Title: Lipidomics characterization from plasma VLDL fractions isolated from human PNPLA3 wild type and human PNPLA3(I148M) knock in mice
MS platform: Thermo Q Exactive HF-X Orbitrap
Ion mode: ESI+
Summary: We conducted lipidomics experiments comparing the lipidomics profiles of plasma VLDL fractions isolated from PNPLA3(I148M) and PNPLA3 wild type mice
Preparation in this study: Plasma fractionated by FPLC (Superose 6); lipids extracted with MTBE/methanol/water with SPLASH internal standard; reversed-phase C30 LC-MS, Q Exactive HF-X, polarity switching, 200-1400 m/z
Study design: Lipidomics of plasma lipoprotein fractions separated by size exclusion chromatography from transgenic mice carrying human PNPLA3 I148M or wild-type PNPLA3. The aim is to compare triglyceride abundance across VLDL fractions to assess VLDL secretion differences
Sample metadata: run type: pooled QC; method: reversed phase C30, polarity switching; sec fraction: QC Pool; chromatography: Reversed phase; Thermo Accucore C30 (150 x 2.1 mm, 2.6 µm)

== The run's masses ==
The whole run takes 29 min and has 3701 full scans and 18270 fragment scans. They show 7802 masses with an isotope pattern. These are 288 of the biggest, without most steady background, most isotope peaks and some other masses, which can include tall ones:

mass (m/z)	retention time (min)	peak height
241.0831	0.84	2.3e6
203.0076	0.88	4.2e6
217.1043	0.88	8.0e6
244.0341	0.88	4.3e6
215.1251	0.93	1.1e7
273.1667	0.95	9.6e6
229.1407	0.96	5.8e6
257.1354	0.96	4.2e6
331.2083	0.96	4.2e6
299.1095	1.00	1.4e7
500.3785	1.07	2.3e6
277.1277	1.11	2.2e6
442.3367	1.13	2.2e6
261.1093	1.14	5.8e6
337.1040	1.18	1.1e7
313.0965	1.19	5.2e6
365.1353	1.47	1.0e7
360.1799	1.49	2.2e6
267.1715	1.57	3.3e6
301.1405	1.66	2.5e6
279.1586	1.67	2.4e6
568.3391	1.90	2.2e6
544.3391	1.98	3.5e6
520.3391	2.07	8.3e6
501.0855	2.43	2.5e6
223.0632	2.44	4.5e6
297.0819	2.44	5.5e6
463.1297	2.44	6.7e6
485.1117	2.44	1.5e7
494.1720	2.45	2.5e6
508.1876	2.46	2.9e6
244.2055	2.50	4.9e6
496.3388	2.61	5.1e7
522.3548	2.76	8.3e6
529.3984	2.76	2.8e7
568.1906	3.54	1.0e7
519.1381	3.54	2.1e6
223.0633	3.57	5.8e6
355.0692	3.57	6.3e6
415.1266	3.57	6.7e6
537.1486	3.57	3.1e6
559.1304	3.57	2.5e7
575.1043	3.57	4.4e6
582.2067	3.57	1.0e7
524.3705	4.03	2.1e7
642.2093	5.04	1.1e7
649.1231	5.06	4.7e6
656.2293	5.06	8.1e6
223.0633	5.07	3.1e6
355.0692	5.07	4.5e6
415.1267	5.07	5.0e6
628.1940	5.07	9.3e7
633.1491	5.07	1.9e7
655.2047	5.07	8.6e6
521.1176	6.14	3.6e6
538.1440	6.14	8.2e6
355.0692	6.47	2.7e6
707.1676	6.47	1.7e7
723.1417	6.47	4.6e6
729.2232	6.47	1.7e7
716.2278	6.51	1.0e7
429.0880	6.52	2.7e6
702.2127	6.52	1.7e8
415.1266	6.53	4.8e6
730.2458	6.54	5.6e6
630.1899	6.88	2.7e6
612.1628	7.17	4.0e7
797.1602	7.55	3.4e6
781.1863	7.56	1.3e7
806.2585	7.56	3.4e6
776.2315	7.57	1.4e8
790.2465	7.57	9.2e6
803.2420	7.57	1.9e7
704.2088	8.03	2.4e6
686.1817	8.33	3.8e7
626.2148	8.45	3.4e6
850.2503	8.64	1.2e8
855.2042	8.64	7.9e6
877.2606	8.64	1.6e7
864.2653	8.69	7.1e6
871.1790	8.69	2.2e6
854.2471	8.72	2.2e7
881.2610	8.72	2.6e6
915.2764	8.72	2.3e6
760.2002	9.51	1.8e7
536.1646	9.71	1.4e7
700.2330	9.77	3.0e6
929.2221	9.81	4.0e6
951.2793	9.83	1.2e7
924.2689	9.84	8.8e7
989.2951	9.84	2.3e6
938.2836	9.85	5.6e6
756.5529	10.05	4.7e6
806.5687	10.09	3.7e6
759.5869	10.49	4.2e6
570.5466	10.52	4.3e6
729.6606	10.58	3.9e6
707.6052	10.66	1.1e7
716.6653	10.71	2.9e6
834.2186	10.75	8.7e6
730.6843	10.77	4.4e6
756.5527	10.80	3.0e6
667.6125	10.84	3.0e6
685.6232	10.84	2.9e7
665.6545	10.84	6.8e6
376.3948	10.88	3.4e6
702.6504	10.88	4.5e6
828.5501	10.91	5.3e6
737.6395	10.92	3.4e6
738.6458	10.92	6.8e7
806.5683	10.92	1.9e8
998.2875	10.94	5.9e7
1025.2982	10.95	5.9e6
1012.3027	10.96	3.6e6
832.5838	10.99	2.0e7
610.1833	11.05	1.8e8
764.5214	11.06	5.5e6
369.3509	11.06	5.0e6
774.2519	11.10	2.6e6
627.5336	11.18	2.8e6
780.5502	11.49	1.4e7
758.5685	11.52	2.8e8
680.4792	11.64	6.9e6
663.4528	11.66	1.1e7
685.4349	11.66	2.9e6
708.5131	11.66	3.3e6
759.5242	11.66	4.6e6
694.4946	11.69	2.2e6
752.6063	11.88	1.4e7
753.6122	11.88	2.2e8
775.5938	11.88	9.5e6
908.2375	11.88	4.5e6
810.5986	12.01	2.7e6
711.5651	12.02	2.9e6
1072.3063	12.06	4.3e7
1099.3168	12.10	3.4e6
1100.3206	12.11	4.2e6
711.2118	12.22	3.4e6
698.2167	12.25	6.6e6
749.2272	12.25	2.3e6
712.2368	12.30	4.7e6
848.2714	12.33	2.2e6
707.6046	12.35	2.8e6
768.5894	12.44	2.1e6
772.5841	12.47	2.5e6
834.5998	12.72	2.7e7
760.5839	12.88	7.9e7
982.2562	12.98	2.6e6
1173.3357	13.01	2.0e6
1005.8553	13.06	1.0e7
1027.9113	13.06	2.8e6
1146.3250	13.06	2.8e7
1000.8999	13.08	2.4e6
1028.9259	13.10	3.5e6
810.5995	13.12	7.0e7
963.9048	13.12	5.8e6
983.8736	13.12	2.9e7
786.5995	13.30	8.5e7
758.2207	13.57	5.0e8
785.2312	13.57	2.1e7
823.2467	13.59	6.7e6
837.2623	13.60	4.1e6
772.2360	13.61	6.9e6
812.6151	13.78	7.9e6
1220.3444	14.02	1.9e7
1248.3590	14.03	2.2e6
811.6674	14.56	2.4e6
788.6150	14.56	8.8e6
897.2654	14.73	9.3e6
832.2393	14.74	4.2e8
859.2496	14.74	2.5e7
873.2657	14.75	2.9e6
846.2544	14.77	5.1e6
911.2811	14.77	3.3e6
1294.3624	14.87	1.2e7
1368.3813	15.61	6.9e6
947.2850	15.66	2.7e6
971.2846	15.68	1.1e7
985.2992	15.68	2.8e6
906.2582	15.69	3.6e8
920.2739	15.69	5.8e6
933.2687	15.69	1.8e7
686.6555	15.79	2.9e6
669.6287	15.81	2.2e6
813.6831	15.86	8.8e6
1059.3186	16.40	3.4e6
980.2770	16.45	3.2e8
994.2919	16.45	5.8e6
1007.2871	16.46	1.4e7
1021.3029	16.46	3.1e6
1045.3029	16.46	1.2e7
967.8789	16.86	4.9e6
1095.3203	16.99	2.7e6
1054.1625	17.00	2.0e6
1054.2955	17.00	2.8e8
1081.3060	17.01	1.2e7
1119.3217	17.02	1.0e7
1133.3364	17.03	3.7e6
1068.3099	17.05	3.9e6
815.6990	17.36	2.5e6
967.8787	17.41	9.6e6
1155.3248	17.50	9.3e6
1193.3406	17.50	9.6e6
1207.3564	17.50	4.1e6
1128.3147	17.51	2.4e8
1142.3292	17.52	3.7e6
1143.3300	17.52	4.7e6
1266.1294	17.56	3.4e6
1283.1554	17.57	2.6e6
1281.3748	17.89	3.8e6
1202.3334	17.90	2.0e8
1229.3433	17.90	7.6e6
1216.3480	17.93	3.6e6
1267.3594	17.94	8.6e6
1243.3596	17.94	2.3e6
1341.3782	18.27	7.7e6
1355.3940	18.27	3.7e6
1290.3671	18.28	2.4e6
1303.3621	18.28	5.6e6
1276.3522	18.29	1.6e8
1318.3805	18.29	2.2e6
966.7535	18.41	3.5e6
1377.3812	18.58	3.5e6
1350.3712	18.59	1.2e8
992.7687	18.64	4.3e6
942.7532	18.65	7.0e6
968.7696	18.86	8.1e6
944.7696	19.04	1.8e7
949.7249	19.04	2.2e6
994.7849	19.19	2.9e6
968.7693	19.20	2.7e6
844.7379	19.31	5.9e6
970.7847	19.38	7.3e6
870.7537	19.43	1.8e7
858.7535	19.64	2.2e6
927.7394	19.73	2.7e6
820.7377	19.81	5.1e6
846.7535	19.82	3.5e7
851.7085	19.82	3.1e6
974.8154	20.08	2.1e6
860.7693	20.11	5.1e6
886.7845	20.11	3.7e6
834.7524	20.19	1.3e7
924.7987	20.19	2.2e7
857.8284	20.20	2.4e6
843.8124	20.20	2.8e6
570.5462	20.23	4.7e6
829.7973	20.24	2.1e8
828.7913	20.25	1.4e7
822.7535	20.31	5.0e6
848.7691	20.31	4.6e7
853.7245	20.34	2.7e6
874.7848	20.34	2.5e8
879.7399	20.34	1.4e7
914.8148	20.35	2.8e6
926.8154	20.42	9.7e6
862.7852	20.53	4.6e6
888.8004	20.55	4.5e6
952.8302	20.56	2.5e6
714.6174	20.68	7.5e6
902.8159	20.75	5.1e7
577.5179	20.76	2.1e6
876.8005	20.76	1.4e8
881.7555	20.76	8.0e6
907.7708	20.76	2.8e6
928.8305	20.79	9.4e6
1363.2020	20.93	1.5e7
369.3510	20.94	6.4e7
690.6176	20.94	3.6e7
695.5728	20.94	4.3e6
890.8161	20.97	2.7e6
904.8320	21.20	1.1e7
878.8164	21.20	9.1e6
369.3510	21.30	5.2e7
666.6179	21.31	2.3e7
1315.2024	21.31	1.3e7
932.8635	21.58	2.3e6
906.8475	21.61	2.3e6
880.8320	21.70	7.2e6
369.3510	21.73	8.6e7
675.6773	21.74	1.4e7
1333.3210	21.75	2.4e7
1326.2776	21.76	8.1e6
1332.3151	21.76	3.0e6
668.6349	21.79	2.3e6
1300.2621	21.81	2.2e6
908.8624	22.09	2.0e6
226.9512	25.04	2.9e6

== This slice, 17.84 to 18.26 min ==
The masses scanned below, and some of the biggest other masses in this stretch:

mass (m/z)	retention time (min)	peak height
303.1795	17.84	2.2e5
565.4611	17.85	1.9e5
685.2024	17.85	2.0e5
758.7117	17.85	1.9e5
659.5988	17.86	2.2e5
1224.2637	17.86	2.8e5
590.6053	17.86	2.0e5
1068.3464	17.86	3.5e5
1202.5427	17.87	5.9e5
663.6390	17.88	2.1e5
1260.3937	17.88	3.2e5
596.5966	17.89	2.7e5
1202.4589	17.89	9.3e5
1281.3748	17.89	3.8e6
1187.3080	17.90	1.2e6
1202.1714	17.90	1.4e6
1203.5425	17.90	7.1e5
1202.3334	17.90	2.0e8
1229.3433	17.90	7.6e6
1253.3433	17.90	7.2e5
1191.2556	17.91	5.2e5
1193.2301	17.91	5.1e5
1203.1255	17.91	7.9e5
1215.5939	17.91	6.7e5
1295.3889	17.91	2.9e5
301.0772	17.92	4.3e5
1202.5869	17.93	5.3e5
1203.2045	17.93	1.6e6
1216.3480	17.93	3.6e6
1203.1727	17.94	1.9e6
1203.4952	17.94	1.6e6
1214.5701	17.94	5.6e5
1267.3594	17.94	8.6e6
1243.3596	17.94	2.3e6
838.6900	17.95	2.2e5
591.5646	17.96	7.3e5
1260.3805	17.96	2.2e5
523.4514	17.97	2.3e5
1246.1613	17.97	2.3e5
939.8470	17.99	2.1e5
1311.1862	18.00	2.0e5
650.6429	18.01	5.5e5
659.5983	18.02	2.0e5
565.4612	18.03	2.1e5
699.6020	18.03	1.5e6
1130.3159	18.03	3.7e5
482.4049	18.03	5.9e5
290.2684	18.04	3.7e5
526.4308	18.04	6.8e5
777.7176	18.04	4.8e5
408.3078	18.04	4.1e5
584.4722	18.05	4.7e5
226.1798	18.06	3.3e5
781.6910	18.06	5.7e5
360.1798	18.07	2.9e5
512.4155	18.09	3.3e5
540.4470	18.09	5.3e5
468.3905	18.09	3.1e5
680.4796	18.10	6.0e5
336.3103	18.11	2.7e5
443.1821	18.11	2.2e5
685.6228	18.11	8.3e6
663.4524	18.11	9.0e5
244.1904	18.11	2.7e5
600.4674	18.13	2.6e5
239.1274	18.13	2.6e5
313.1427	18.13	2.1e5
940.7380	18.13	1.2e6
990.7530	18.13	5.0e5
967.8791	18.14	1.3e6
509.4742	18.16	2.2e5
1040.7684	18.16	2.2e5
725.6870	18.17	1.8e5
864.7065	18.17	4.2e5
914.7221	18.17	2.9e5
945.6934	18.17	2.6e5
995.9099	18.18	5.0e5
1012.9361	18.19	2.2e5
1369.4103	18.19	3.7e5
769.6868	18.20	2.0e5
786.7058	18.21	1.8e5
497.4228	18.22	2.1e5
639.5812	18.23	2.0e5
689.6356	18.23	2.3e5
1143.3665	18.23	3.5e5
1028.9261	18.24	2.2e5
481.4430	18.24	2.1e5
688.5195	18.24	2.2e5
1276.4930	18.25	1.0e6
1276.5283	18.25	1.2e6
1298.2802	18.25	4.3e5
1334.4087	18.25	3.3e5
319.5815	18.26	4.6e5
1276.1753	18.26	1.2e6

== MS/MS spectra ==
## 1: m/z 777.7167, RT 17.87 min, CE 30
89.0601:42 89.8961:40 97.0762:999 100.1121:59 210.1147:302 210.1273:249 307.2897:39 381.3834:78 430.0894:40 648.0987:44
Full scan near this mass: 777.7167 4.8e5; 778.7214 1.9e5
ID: By mass alone: 100.1121 C6H14N+, 97.0762 C5H9N2+.

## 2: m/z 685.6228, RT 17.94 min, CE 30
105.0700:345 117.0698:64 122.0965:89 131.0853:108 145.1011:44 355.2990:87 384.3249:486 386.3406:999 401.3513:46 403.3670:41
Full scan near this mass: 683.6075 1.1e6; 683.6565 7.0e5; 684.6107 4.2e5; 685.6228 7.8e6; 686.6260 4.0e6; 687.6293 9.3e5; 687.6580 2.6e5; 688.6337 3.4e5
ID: Best ion formula, uncertain: C44H81N2O3+.

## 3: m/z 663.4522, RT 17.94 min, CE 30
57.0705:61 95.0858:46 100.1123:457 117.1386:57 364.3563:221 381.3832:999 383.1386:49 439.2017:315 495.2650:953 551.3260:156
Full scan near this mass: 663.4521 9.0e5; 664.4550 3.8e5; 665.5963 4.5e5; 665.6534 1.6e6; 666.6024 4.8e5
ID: Likely formula C42H63O4P ([M+H]+, ion C42H64O4P+).

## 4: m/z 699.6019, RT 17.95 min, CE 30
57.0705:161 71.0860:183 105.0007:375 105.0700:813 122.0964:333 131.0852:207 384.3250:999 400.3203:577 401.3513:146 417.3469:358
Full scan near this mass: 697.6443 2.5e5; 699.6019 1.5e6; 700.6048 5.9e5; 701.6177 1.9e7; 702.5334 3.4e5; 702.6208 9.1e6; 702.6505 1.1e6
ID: By mass alone: 131.0852 C10H11+, 122.0964 C8H12N+, 105.0700 C8H9+, 71.0860 C5H11+.

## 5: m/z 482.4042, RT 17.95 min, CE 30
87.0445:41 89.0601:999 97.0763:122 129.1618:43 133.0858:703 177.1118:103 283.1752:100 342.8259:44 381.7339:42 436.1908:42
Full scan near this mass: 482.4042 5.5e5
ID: Likely formula C25H52O7 ([M+NH4]+, ion C25H56NO7+). Confidence 0.91.
Ranked candidates for C25H52O7 [M+NH4]+:
CCCCCCCCCCCCCOCCOCCOCCOCCOCCOCCO 0.28
CCCCCCCCCCCC(C)OCCOCCOCCOCCOCCOCCO (in silico) 0.06
something else 0.66
Peak formulas, by exact mass:
87.0445: C4H7O2+
283.1752: C12H27O7+

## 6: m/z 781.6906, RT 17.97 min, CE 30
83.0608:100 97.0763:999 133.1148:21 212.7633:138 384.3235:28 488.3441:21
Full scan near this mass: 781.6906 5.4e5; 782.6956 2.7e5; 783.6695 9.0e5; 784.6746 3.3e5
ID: By mass alone: 97.0763 C5H9N2+, 83.0608 C4H7N2+.

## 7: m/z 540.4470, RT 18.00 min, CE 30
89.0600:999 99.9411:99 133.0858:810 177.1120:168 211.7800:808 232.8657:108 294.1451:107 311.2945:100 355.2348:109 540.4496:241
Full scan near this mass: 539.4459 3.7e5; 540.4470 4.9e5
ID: Tentatively CCCCCCCCCCCCCCOCCOCCOCCOCCOCCOCCOCCO or a related isomer (C28H58O8, [M+NH4]+). Confidence 0.53. Class: Organooxygen compounds. A better scan would help confirm this.

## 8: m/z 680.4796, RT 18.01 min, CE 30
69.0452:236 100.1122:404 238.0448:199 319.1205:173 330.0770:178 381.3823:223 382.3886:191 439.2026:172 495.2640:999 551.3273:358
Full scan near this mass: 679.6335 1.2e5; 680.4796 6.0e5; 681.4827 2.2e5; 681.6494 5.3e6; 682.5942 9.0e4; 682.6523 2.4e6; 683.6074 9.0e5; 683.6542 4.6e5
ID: Best ion formula, uncertain: C42H67NO4P+. This ion alone may not settle the call.

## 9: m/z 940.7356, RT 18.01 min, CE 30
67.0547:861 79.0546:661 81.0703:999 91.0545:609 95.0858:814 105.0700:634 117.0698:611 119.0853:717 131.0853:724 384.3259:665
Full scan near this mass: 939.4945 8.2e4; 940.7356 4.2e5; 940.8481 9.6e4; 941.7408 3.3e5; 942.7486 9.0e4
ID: Composition C61H98NO6+; not identified further. Confidence 1.00. Class: Glycerolipids.
Peak formulas, by exact mass:
67.0547: C5H7+
79.0546: C6H7+
81.0703: C6H9+
91.0545: C7H7+
95.0858: C7H11+
105.0700: C8H9+
117.0698: C9H9+
119.0853: C9H11+
131.0853: C10H11+
384.3259: C26H42NO+

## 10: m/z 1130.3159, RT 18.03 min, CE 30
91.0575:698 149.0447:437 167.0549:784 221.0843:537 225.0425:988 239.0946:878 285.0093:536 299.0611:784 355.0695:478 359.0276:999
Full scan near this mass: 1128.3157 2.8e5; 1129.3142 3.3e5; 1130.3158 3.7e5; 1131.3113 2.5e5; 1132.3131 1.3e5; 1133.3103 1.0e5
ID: Likely siloxane background ion. Confidence 0.95.

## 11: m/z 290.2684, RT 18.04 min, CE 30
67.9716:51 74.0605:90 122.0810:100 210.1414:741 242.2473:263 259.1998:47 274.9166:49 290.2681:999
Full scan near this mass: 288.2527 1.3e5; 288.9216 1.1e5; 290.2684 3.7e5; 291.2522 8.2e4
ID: Best ion formula, uncertain: C16H36NO3+.

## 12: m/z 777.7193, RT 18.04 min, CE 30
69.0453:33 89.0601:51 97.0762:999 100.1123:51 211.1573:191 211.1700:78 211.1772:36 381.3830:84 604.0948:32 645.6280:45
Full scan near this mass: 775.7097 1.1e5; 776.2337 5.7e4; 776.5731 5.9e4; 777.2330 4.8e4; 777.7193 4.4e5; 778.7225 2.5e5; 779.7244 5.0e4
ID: By mass alone: 100.1123 C6H14N+, 97.0762 C5H9N2+, 89.0601 C4H9O2+.

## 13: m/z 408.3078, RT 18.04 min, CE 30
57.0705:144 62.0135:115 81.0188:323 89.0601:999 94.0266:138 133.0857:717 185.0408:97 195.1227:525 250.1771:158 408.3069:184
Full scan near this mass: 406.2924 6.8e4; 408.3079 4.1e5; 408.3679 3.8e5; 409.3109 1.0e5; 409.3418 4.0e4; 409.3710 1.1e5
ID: By mass alone: 133.0857 C6H13O3+, 89.0601 C4H9O2+. Possible markers: 133.0857 (polyethylene glycol unit), 89.0601 (polyethylene glycol unit).

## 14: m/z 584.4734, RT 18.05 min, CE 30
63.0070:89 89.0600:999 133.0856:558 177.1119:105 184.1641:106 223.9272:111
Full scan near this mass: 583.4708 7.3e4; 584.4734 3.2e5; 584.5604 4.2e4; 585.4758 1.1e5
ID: Tentatively CCCCCCCCCCCCCCOCCOCCOCCOCCOCCOCCOCCOCCO or a related isomer (C30H62O9, [M+NH4]+). Confidence 0.52. Class: Organooxygen compounds.
Ranked candidates for C30H62O9 [M+NH4]+:
CCCCCCCCCCCCCCOCCOCCOCCOCCOCCOCCOCCOCCO 0.35
something else 0.65
Peak formulas, by exact mass:
63.0070: CH3O3+
89.0600: C4H9O2+
133.0856: C6H13O3+
177.1119: C8H17O4+

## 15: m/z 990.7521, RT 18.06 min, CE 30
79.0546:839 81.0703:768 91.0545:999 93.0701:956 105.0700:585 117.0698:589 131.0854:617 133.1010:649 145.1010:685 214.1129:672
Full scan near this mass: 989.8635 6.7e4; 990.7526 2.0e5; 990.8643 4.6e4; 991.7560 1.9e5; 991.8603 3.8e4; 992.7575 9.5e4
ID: Best ion formula, uncertain: C65H100NO6+. Confidence 0.87.
Peak formulas, by exact mass:
79.0546: C6H7+
81.0703: C6H9+
91.0545: C7H7+
93.0701: C7H9+
105.0700: C8H9+
117.0698: C9H9+
131.0854: C10H11+
133.1010: C10H13+
145.1010: C11H13+

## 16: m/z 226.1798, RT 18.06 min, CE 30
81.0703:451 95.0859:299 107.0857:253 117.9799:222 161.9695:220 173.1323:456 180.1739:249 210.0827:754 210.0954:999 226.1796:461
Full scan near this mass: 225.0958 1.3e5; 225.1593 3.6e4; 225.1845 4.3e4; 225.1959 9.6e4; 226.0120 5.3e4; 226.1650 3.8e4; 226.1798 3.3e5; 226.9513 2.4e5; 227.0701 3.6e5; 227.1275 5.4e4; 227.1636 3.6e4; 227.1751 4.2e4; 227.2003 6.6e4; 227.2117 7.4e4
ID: Composition C13H24NO2+; not identified further. Confidence 0.98.
Peak formulas, by exact mass:
81.0703: C6H9+
95.0859: C7H11+
107.0857: C8H11+
173.1323: C13H17+
180.1739: C12H22N+
226.1796: C13H24NO2+ precursor

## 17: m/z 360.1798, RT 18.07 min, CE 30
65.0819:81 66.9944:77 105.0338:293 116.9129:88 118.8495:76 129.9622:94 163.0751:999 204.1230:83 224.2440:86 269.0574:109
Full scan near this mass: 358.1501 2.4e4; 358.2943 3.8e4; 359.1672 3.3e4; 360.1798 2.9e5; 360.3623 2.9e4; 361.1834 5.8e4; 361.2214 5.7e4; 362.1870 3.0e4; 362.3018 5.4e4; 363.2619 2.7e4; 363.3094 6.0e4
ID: Best ion formula, uncertain: C20H26NO5+. Confidence 0.76.
Ranked candidates for C20H22O5 [M+NH4]+:
Di(propylene glycol) dibenzoate, CC(COCC(C)OC(=O)c1ccccc1)OC(=O)c1ccccc1 0.23
2-(2-benzoyloxypropoxy)propyl benzoate, CC(COC(=O)c1ccccc1)OCC(C)OC(=O)c1ccccc1 0.13
something else 0.64
Peak formulas, by exact mass:
105.0338: C7H5O+
163.0751: C10H11O2+
204.1230: C9H18NO4+

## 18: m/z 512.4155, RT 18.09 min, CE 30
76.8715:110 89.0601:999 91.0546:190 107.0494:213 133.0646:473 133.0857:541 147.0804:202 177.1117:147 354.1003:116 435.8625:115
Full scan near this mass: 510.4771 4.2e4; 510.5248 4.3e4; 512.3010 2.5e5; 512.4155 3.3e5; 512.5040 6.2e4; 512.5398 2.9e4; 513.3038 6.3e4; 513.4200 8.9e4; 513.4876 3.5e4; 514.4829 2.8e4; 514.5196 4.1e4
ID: Best ion formula, uncertain: C26H58NO8+. The call may need more than this one scan. Confidence 0.74. The spectrum may be mixed.
Ranked candidates for C26H54O8 [M+NH4]+:
Dodecylheptaglycol, CCCCCCCCCCCCOCCOCCOCCOCCOCCOCCOCCO 0.45
something else 0.55
Peak formulas, by exact mass:
89.0601: C4H9O2+
91.0546: C7H7+
107.0494: C7H7O+
133.0646: C9H9O+
133.0857: C6H13O3+
147.0804: C10H11O+
177.1117: C8H17O4+

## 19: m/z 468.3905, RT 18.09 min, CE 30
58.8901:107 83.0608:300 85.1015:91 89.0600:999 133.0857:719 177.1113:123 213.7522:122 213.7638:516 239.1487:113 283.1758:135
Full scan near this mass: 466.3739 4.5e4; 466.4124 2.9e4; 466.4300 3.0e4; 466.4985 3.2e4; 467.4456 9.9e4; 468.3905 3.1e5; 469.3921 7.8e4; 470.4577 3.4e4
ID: By mass alone: 133.0857 C6H13O3+, 89.0600 C4H9O2+, 85.1015 C6H13+, 83.0608 C4H7N2+. Possible markers: 133.0857 (polyethylene glycol unit), 89.0600 (polyethylene glycol unit).

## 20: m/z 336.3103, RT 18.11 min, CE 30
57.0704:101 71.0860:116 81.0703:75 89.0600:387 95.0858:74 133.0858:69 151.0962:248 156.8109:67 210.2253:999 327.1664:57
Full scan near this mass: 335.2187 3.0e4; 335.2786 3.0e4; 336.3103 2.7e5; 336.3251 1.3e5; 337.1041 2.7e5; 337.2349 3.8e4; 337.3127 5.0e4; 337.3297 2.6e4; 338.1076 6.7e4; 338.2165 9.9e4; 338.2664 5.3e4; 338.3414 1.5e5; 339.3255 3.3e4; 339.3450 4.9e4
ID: Best ion formula, uncertain: C18H42NO4+. Much of the strong signal is not assigned to this ion.

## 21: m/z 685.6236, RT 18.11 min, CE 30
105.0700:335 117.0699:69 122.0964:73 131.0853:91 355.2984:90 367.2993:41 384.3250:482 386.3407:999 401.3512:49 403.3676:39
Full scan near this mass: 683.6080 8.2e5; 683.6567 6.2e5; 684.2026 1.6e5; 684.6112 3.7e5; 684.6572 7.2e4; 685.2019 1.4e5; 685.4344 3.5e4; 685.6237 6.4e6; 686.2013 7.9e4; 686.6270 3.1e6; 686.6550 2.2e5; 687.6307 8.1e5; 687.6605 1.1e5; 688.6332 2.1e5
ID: Best ion formula, uncertain: C44H81N2O3+.

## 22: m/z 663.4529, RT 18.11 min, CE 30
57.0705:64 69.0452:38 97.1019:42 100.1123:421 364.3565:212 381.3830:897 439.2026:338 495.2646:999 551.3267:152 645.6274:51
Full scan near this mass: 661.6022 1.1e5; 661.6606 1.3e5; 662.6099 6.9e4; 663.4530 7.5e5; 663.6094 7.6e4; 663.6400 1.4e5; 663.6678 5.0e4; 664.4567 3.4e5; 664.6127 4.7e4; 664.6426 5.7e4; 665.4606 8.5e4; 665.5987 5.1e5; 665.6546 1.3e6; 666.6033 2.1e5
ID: Likely formula C42H63O4P ([M+H]+, ion C42H64O4P+).

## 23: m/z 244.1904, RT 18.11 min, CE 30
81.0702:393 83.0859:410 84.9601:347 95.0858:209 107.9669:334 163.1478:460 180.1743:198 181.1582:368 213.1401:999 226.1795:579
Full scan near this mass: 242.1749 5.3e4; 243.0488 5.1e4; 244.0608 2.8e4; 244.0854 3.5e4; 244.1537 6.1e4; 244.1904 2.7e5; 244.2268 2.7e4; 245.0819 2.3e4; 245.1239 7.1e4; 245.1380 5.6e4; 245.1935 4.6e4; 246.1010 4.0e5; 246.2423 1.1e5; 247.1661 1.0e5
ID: Composition C13H26NO3+; not identified further. Confidence 0.98.
Peak formulas, by exact mass:
81.0702: C6H9+
83.0859: C6H11+
95.0858: C7H11+
163.1478: C12H19+
180.1743: C12H22N+
181.1582: C12H21O+
226.1795: C13H24NO2+

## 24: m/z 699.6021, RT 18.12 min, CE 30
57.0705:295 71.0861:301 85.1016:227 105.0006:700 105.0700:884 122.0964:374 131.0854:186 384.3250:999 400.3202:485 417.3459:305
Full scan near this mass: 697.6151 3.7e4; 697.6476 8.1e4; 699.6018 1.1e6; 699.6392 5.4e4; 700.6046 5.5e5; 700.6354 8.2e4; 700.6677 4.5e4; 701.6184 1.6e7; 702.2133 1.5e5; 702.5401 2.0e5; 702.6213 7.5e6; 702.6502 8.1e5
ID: By mass alone: 131.0854 C10H11+, 122.0964 C8H12N+, 105.0700 C8H9+, 85.1016 C6H13+, 71.0861 C5H11+.

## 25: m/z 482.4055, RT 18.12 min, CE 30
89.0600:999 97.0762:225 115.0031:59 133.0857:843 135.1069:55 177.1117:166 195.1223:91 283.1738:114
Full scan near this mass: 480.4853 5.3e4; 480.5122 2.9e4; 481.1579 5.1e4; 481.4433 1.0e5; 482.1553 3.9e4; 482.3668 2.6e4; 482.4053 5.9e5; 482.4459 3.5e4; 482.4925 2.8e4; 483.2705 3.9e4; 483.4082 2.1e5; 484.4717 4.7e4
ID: Likely formula C25H52O7 ([M+NH4]+, ion C25H56NO7+). Confidence 0.87.
Ranked candidates for C25H52O7 [M+NH4]+:
CCCCCCCCCCCCCOCCOCCOCCOCCOCCOCCO 0.27
CCCCCCCCCCCC(C)OCCOCCOCCOCCOCCOCCO (in silico) 0.08
something else 0.65
Peak formulas, by exact mass:
115.0031: C4H3O4+
195.1223: C8H19O5+

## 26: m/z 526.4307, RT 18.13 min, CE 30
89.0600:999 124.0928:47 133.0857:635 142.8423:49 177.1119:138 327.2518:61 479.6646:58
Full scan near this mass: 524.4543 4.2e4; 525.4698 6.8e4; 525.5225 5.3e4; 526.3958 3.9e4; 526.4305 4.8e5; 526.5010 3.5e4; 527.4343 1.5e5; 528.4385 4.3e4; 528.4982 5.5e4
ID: Likely formula C27H56O8 ([M+NH4]+, ion C27H60NO8+). Confidence 0.95.
Ranked candidates for C27H56O8 [M+NH4]+:
CCCCCCCCCCCCCOCCOCCOCCOCCOCCOCCOCCO 0.19
CCCCCCCCCCCC(C)OCCOCCOCCOCCOCCOCCOCCO (in silico) 0.10
something else 0.71

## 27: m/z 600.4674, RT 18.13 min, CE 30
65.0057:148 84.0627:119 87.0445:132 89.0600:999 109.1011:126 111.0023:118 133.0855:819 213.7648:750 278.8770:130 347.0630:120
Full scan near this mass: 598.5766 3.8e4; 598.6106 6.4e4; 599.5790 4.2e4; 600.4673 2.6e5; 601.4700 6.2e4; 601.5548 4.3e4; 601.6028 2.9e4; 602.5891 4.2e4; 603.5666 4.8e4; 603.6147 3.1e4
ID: [M+NH4]+ of C30H62O10: Polidocanol, CCCCCCCCCCCCOCCOCCOCCOCCOCCOCCOCCOCCOCCO, or an isomer much like it. Confidence 1.00.
Ranked candidates for C30H62O10 [M+NH4]+:
Polidocanol, CCCCCCCCCCCCOCCOCCOCCOCCOCCOCCOCCOCCOCCO 0.44
CCCCCCOCCOCCOCCOCCOCCOCCOCCOCCOCCOCCCCCC 0.09
CCCCCCCOCCOCCOCCOCCOCCOCCOCCOCCOCCOCCCCC 0.05
something else 0.42
Peak formulas, by exact mass:
87.0445: C4H7O2+
89.0600: C4H9O2+
109.1011: C8H13+
133.0855: C6H13O3+

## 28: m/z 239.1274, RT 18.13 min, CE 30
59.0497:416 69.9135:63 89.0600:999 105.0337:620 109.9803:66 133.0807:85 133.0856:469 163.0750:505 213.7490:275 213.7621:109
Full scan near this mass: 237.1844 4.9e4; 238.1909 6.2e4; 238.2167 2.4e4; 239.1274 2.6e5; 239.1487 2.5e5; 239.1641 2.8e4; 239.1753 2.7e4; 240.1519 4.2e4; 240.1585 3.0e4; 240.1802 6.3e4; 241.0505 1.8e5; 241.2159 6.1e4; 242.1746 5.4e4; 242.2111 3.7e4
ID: Best ion formula, uncertain: C13H19O4+. The call may need more than this one scan. Confidence 0.82. The spectrum may be mixed.
Peak formulas, by exact mass:
59.0497: C3H7O+
89.0600: C4H9O2+
105.0337: C7H5O+
133.0856: C6H13O3+
163.0750: C10H11O2+

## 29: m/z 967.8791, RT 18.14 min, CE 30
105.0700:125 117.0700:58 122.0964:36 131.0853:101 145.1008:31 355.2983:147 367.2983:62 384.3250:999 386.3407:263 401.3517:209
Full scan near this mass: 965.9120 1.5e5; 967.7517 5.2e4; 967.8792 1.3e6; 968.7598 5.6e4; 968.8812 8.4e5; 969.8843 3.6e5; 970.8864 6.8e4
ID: By mass alone: 131.0853 C10H11+, 117.0700 C9H9+, 105.0700 C8H9+.

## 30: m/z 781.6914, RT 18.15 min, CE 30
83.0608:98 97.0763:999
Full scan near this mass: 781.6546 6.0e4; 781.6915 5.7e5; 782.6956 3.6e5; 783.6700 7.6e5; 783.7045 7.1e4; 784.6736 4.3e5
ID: By mass alone: 97.0763 C5H9N2+, 83.0608 C4H7N2+.

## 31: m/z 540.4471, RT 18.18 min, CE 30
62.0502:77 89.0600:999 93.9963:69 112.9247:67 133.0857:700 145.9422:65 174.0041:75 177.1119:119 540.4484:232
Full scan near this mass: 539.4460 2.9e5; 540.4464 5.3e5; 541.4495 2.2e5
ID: Tentatively CCCCCCCCCCCCCCOCCOCCOCCOCCOCCOCCOCCO or a related isomer (C28H58O8, [M+NH4]+). Confidence 0.52.
Ranked candidates for C28H58O8 [M+NH4]+:
CCCCCCCCCCCCCCOCCOCCOCCOCCOCCOCCOCCO 0.35
something else 0.65

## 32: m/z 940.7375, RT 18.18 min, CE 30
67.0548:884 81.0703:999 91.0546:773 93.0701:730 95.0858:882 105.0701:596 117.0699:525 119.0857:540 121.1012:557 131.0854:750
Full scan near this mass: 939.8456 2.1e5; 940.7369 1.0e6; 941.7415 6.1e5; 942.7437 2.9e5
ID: Best ion formula, uncertain: C61H98NO6+.
Peak formulas, by exact mass:
67.0548: C5H7+
81.0703: C6H9+
91.0546: C7H7+
93.0701: C7H9+
95.0858: C7H11+
105.0701: C8H9+
117.0699: C9H9+
119.0857: C9H11+
121.1012: C9H13+
131.0854: C10H11+

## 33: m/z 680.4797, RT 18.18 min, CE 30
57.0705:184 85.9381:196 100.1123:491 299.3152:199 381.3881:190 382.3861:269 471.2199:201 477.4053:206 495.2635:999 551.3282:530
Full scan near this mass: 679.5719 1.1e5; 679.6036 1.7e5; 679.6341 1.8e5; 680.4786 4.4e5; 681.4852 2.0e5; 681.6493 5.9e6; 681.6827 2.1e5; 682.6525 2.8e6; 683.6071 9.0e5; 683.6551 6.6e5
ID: Best ion formula, uncertain: C42H67NO4P+. This ion alone may not settle the call.

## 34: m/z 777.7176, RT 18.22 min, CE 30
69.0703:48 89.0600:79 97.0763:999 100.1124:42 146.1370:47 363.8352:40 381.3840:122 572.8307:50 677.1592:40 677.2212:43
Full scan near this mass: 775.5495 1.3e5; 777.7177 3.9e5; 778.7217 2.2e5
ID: By mass alone: 97.0763 C5H9N2+, 89.0600 C4H9O2+.

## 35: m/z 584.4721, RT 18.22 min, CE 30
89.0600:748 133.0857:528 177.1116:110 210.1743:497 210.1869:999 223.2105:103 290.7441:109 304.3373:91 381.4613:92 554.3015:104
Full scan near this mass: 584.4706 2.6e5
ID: Likely formula C30H62O9 ([M+NH4]+, ion C30H66NO9+).

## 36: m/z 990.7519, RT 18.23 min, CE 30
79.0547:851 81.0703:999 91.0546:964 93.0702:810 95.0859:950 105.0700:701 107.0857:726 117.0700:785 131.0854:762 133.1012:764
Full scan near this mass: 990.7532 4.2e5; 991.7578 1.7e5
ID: Best ion formula, uncertain: C65H100NO6+. Confidence 0.57.
Peak formulas, by exact mass:
79.0547: C6H7+
81.0703: C6H9+
91.0546: C7H7+
93.0702: C7H9+
95.0859: C7H11+
105.0700: C8H9+
107.0857: C8H11+
117.0700: C9H9+
131.0854: C10H11+
133.1012: C10H13+

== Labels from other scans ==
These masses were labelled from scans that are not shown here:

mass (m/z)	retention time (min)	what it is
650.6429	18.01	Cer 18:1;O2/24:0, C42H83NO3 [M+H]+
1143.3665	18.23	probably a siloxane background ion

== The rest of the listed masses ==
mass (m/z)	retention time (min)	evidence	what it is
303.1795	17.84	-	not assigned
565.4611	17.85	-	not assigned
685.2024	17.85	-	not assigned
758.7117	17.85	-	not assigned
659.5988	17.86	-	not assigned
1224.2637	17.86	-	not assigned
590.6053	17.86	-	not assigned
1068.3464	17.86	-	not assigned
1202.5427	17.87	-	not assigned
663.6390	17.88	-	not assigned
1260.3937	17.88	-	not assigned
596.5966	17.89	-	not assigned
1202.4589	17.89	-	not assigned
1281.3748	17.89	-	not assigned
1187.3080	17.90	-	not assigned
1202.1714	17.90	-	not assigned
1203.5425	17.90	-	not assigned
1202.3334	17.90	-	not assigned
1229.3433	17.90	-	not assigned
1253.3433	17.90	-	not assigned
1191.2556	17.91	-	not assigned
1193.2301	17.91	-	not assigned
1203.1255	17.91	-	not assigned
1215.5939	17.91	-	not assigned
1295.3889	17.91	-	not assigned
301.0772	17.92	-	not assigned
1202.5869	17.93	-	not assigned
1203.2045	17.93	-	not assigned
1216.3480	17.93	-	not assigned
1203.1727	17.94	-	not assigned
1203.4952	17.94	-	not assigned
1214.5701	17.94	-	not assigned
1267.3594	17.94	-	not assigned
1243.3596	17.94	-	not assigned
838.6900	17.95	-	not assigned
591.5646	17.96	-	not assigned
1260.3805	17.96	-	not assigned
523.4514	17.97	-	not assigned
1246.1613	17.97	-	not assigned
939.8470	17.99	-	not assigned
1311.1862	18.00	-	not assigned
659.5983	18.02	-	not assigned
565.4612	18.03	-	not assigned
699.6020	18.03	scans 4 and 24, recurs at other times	not assigned (perhaps background, or a peak's tail)
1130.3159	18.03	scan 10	probably a siloxane background ion
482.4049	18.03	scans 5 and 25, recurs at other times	probably C25H52O7 [M+NH4]+ (perhaps background, or a peak's tail)
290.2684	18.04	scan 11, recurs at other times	tentatively C16H36NO3+ (perhaps background, or a peak's tail)
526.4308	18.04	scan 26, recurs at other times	probably C27H56O8 [M+NH4]+ (perhaps background, or a peak's tail)
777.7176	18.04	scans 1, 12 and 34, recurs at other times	not assigned (perhaps background, or a peak's tail)
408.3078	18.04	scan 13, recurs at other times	not assigned (perhaps background, or a peak's tail)
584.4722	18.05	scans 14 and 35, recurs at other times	tentatively CCCCCCCCCCCCCCOCCOCCOCCOCCOCCOCCOCCOCCO or an isomer, C30H62O9 [M+NH4]+, usually a lab contaminant (perhaps background, or a peak's tail)
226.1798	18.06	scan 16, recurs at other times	C13H24NO2+ (perhaps background, or a peak's tail)
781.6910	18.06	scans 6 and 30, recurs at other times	not assigned (perhaps background, or a peak's tail)
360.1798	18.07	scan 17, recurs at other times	tentatively C20H26NO5+ (perhaps background, or a peak's tail)
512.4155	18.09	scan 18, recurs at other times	tentatively C26H58NO8+ (the spectrum may be mixed) (perhaps background, or a peak's tail)
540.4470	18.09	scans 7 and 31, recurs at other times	tentatively CCCCCCCCCCCCCCOCCOCCOCCOCCOCCOCCOCCO or an isomer, C28H58O8 [M+NH4]+, usually a lab contaminant (perhaps background, or a peak's tail)
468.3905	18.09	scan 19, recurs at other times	not assigned (perhaps background, or a peak's tail)
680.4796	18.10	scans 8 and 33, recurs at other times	tentatively C42H67NO4P+ (perhaps background, or a peak's tail)
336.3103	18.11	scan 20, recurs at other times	tentatively C18H42NO4+ (the spectrum may be mixed) (perhaps background, or a peak's tail)
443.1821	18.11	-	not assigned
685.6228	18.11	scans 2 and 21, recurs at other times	tentatively C44H81N2O3+ (perhaps background, or a peak's tail)
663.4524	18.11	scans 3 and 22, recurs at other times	probably C42H63O4P [M+H]+ (perhaps background, or a peak's tail)
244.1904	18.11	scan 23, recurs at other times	C13H26NO3+ (perhaps background, or a peak's tail)
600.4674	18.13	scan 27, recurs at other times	Polidocanol or an isomer, C30H62O10 [M+NH4]+, usually a lab contaminant (perhaps background, or a peak's tail)
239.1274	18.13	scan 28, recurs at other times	tentatively C13H19O4+ (the spectrum may be mixed) (perhaps background, or a peak's tail)
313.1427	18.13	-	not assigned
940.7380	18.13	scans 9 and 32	C61H98NO6+
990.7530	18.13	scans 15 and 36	tentatively C65H100NO6+
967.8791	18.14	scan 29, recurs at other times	not assigned (perhaps background, or a peak's tail)
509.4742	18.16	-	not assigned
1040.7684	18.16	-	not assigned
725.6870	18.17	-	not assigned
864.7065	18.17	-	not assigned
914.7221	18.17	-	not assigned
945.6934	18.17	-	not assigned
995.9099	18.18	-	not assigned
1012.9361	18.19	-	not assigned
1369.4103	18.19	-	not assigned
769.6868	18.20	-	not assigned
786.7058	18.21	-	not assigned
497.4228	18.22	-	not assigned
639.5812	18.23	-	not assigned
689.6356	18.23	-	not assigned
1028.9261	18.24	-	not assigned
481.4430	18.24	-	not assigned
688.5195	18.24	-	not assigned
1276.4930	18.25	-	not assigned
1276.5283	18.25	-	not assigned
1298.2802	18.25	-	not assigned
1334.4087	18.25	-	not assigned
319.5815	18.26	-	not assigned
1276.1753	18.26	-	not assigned